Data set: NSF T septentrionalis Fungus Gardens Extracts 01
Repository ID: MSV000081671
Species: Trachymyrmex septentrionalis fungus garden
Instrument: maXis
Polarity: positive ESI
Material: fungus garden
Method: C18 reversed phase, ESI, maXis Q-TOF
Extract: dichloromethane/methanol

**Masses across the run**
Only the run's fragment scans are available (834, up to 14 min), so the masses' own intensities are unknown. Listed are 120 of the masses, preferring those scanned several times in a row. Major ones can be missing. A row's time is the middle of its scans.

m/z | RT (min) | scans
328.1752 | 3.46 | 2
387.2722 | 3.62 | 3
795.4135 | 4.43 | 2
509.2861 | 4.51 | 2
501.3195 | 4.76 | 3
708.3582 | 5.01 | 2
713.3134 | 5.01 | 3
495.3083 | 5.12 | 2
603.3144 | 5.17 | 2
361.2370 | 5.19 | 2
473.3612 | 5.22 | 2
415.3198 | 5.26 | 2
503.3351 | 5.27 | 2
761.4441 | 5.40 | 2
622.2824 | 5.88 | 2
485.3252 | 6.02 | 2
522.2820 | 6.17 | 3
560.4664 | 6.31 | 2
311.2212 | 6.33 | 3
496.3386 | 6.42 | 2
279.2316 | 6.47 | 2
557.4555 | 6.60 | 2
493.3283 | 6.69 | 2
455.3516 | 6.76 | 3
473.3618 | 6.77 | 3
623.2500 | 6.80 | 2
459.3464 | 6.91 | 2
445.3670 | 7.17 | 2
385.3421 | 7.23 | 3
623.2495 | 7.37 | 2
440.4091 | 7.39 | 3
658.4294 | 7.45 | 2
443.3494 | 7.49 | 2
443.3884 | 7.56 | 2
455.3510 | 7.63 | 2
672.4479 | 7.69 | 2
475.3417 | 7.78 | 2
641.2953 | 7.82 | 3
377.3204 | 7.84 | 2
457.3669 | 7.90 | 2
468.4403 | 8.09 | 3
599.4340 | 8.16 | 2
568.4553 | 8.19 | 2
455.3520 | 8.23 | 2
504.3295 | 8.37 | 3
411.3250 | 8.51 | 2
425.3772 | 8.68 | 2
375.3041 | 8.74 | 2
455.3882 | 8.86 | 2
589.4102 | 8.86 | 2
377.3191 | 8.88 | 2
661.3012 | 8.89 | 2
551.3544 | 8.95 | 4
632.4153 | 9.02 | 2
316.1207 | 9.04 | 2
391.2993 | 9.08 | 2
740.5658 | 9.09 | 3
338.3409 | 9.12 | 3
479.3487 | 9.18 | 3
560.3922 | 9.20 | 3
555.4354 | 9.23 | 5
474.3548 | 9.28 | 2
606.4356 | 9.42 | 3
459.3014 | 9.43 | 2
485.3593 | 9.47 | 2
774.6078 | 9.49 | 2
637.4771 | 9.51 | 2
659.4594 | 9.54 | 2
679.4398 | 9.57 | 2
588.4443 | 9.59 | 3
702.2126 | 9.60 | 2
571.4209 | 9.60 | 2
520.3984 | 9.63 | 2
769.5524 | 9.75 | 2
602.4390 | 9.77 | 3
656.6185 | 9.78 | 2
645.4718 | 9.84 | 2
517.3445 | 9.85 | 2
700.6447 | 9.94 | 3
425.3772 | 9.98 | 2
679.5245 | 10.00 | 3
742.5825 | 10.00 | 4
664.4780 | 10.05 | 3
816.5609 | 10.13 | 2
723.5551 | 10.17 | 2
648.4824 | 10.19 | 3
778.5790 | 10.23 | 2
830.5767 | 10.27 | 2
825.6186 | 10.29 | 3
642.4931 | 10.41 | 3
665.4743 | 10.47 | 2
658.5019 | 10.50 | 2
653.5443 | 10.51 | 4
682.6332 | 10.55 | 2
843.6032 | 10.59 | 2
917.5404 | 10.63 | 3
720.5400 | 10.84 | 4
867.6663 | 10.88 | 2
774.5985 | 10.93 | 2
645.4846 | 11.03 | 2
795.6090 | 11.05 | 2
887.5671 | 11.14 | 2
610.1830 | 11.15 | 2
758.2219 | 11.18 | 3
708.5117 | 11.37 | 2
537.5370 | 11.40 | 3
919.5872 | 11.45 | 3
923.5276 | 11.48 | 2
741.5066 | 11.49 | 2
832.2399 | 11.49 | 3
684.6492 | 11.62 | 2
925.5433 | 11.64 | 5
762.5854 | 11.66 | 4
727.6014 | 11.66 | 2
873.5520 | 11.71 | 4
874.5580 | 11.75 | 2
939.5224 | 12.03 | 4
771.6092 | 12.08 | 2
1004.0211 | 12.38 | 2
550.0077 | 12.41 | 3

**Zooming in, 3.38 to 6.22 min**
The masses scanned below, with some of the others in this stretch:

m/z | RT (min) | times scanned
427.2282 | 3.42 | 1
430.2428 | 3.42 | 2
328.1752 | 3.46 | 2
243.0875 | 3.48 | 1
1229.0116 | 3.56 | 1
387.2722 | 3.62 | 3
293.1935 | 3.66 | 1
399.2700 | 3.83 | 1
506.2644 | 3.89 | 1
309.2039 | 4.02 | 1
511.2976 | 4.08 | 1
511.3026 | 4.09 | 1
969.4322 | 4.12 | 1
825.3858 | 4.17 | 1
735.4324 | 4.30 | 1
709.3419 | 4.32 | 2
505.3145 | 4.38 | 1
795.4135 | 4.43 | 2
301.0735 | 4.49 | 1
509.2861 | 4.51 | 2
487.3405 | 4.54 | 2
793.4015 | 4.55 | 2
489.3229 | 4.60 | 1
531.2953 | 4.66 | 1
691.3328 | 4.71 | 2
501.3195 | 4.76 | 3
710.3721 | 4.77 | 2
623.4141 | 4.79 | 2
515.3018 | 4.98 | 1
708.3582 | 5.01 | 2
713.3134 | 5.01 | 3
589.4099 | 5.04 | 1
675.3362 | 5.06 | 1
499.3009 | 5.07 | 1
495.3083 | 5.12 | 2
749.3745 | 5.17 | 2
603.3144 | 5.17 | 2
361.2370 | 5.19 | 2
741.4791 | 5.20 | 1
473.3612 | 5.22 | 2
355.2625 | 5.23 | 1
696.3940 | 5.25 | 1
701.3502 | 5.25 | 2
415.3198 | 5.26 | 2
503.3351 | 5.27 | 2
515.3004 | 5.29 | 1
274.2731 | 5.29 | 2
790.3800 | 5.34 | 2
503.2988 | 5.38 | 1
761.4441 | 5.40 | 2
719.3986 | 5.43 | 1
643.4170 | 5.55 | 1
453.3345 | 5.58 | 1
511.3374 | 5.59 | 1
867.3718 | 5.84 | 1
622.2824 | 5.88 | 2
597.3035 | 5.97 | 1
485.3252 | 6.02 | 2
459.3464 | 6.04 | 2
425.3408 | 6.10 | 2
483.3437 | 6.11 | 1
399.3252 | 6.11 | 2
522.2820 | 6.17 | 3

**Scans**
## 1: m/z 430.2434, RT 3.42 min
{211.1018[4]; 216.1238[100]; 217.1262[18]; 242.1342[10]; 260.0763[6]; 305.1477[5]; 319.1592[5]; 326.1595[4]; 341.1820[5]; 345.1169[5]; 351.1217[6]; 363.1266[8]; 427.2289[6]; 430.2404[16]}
Tentatively COC(=O)CCC(=O)OCCN1C(C)(C)CC(OC(=O)CCC(=O)OC)CC1(C)C (C21H35NO8, [M+H]+). Likely class: Carboxylic acids and derivatives. A better scan would help confirm this.
Structure candidates for C21H35NO8 [M+H]+, most likely first: COC(=O)CCC(=O)OCCN1C(C)(C)CC(OC(=O)CCC(=O)OC)CC1(C)C (63%) | other (37%)

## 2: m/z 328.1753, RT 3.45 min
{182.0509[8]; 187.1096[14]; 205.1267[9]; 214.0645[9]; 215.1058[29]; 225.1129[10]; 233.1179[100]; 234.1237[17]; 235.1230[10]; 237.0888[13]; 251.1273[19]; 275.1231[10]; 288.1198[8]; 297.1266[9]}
Ion C16H26NO6+, likely [M+NH4]+ of C16H22O6; structure open.

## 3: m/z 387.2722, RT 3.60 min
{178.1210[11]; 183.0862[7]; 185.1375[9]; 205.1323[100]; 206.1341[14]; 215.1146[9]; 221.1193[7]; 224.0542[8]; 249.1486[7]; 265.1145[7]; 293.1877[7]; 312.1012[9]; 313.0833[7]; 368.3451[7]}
Ion formula C20H36N4NaO2+; adduct and structure open. A better scan would help confirm this.

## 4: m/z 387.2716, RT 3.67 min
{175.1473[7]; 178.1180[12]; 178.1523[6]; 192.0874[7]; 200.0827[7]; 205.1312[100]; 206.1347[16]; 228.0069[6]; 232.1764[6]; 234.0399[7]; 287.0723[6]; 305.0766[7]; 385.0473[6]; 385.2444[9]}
Ion formula probably C20H36N4NaO2+. A better scan would help confirm this.

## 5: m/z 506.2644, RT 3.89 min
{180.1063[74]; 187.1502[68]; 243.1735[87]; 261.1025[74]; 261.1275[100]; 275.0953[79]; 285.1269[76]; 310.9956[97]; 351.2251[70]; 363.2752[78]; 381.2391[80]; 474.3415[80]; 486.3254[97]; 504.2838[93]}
Fragment formulas: 285.1269 C21H17O+, 261.1275 C19H17O+, 261.1025 C17H13N2O+, 243.1735 C17H23O+. Ion formula probably C29H36N3O5+.

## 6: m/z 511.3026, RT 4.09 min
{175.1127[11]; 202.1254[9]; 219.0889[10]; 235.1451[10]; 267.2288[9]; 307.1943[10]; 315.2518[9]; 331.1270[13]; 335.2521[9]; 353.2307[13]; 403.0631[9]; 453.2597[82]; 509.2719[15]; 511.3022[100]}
Fragment formulas: 453.2597 C26H38NaO5+, 315.2518 C18H35O4+, 267.2288 C15H32NaO2+. Ion formula probably C29H44NaO6+.

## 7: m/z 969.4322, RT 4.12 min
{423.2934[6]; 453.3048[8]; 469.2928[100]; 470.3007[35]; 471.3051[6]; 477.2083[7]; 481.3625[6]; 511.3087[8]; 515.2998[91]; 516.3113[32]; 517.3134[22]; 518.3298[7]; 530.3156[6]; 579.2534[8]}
Assigned product ions: 515.2998 C30H43O7+, 469.2928 C29H41O5+. Ion formula probably C47H69O21+.

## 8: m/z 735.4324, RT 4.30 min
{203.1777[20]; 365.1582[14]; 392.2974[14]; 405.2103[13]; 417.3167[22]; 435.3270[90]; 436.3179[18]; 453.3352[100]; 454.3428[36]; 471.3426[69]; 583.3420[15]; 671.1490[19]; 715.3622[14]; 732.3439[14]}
Ion formula probably C40H63O12+.

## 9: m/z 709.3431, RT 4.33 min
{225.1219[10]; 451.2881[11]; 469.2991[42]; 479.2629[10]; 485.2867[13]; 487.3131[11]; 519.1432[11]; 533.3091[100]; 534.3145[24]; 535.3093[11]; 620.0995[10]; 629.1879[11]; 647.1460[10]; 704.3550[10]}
Mass differences fit C6H8O6 to 533.3091. Ion formula probably C36H53O14+.

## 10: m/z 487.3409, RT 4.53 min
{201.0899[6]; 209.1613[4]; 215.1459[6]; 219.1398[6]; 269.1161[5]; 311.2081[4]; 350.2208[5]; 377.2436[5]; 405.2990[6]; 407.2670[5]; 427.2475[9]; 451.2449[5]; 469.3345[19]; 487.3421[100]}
Assigned ions: 405.2990 C25H41O4+, 201.0899 C13H13O2+. Ion formula C30H47O5+; adduct and structure open.

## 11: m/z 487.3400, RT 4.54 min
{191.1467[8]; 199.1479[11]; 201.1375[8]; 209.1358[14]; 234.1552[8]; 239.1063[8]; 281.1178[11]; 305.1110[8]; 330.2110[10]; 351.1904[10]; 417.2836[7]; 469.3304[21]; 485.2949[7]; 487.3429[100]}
Mass differences fit H2O to 469.3304. Ion formula probably C30H47O5+.

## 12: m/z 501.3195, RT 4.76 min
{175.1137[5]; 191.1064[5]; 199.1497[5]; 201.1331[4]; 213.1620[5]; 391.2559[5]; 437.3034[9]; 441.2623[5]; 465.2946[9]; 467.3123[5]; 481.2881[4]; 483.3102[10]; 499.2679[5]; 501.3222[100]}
Mass differences fit H2O to 483.3102, CH2O2 + H2O to 437.3034. Peaks explained: 483.3102 C30H43O5+, 441.2623 C27H37O5+, 437.3034 C29H41O3+. Ion formula probably C30H45O6+.

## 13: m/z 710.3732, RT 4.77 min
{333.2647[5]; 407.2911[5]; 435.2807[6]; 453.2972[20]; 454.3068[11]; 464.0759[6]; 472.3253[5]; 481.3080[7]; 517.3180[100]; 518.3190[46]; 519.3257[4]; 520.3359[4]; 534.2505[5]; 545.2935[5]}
Ion formula probably C36H56NO13+.

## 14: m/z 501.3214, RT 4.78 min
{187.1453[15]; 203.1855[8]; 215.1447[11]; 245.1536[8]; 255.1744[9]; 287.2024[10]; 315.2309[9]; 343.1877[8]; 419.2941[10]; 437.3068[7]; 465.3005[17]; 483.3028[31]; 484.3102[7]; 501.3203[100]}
Mass differences fit 2 H2O to 465.3005, CH2O2 + H2O to 437.3068. Ion formula probably C30H45O6+.

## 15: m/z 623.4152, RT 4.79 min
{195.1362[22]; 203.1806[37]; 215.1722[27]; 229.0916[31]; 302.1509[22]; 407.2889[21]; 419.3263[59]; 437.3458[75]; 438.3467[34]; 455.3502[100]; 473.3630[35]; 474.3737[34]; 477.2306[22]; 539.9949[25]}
Assigned ions: 455.3502 C30H47O3+, 437.3458 C23H49O7+. Ion formula probably C35H59O9+.

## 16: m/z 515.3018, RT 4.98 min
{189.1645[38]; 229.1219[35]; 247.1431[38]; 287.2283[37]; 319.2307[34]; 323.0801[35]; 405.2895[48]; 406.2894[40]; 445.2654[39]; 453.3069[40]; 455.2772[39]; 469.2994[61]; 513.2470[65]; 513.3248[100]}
Ion formula probably C30H43O7+. A better scan would help confirm this. Much of the strong signal is not assigned to this ion.

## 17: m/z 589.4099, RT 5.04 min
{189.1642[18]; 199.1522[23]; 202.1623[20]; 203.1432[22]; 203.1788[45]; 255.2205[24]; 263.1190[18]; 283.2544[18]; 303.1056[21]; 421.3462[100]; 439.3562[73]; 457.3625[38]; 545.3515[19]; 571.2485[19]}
Fragments: 439.3562 C30H47O2+, 421.3462 C30H45O+, 203.1788 C15H23+, 203.1432 C14H19O+. Ion formula C35H57O7+; adduct and structure open. Much of the strong signal is not assigned to this ion.

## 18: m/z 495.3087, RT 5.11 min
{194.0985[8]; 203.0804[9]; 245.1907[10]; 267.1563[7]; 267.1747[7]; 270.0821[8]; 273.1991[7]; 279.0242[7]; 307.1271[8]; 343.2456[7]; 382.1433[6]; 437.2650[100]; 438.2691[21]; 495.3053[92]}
Ion formula probably C29H44NaO5+. This ion alone may not settle the call.

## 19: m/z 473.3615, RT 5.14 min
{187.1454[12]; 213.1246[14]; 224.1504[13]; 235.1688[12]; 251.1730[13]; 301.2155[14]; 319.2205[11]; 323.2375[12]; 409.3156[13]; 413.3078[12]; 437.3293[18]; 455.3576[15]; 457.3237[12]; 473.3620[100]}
Assigned ions: 301.2155 C20H29O2+, 235.1688 C15H23O2+. Ion formula probably C30H49O4+. Much of the strong signal is not assigned to this ion.

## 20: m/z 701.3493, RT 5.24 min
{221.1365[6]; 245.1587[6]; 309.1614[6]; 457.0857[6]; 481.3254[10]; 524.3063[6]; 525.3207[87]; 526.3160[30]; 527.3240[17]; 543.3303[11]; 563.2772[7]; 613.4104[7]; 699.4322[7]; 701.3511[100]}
Ion formula probably C36H54NaO12+.

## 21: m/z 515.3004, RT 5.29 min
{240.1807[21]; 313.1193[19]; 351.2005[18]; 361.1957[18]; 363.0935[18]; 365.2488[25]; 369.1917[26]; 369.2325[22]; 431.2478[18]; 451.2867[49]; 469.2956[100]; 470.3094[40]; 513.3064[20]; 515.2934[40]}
Mass differences fit CH2O2 to 469.2956. Ion formula probably C28H44NaO7+. A better scan would help confirm this.

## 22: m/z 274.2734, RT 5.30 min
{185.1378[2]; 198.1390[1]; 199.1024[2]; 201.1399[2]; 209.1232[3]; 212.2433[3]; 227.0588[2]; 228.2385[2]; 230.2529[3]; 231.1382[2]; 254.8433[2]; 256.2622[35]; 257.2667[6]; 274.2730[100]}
Mass differences fit H2O to 256.2622. Ion C16H36NO2+, likely [M+H]+ of C16H35NO2; structure open. A better scan would help confirm this.
Structure candidates for C16H35NO2 [M+H]+, most likely first: Lauryldiethanolamine, CCCCCCCCCCCCN(CCO)CCO (16%) | other (84%)

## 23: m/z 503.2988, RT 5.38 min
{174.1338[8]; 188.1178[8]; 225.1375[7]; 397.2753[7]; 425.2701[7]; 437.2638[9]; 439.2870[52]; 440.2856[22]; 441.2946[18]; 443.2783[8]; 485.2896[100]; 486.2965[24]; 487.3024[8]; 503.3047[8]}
Mass differences fit H2O to 485.2896. Ion formula probably C29H43O7+.

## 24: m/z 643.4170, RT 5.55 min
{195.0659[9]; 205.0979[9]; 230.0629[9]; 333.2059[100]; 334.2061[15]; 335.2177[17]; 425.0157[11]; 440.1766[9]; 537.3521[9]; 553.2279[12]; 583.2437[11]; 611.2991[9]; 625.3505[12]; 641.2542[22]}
Ion formula probably C36H60NaO8+.

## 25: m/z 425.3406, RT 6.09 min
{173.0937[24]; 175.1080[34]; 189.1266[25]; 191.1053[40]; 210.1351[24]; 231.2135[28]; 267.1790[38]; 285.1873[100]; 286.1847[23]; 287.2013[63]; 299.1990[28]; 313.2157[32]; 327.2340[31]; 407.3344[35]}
Ion formula C29H45O2+; adduct and structure open. Much of the strong signal is not assigned to this ion.

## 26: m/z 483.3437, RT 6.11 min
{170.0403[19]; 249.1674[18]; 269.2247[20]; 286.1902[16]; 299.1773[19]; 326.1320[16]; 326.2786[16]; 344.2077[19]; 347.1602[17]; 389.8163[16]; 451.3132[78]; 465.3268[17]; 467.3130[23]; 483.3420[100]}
Ion formula probably C29H48NaO4+. This ion alone may not settle the call. Much of the strong signal is not assigned to this ion.

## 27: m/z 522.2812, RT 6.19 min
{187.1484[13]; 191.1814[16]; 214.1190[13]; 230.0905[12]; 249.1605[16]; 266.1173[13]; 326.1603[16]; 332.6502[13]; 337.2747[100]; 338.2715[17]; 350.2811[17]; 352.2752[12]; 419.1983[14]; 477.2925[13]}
Tentatively the lipid LPS 18:2 (C24H44NO9P, [M+H]+). A better scan would help confirm this.

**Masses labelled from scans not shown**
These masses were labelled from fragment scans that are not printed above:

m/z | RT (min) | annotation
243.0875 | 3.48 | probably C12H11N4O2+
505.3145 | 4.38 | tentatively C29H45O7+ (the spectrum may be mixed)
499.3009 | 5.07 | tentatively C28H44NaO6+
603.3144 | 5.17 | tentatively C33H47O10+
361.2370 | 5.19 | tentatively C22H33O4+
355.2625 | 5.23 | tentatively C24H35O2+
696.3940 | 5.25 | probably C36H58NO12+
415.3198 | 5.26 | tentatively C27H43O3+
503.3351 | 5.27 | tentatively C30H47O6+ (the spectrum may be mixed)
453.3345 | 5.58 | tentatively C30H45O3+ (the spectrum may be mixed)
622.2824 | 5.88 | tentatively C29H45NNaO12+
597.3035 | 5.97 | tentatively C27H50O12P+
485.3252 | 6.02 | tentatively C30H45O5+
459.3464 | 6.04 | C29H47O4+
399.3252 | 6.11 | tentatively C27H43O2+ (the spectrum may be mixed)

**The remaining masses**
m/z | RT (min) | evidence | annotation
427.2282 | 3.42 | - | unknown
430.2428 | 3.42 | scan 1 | tentatively COC(=O)CCC(=O)OCCN1C(C)(C)CC(OC(=O)CCC(=O)OC)CC1(C)C, C21H35NO8 [M+H]+, usually a lab contaminant
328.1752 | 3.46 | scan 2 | probably C16H22O6 [M+NH4]+
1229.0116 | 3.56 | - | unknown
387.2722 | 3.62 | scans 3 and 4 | probably C20H36N4NaO2+
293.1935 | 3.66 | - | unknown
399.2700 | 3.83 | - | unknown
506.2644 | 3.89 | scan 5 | tentatively C29H36N3O5+
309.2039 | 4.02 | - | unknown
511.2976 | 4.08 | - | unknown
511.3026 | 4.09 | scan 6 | tentatively C29H44NaO6+
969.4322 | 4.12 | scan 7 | tentatively C47H69O21+
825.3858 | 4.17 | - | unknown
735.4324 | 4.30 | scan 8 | tentatively C40H63O12+
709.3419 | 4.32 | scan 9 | tentatively C36H53O14+
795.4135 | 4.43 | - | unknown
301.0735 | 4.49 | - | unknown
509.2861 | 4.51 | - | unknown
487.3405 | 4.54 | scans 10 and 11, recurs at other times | probably C30H47O5+ (perhaps background, or a peak's tail)
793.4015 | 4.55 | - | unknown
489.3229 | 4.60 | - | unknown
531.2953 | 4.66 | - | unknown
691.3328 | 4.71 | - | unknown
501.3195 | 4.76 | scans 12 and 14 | tentatively C30H45O6+
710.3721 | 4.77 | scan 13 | tentatively C36H56NO13+
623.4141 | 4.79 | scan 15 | tentatively C35H59O9+
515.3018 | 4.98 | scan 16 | tentatively C30H43O7+ (the spectrum may be mixed)
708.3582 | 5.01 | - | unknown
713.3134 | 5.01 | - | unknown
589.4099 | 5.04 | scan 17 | probably C35H57O7+ (the spectrum may be mixed)
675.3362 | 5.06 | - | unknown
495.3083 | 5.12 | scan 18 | tentatively C29H44NaO5+
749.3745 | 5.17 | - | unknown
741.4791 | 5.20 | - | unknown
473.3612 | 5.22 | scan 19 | tentatively C30H49O4+ (the spectrum may be mixed)
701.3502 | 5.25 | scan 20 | tentatively C36H54NaO12+
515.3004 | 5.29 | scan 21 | tentatively C28H44NaO7+
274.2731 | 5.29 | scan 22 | probably C16H35NO2 [M+H]+
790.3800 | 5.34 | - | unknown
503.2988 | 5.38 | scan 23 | tentatively C29H43O7+
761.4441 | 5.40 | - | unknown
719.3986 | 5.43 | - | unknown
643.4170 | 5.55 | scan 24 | tentatively C36H60NaO8+
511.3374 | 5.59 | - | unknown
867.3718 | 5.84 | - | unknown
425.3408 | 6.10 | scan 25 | probably C29H45O2+ (the spectrum may be mixed)
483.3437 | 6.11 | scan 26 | tentatively C29H48NaO4+ (the spectrum may be mixed)
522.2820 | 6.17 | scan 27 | tentatively LPS 18:2, C24H44NO9P [M+H]+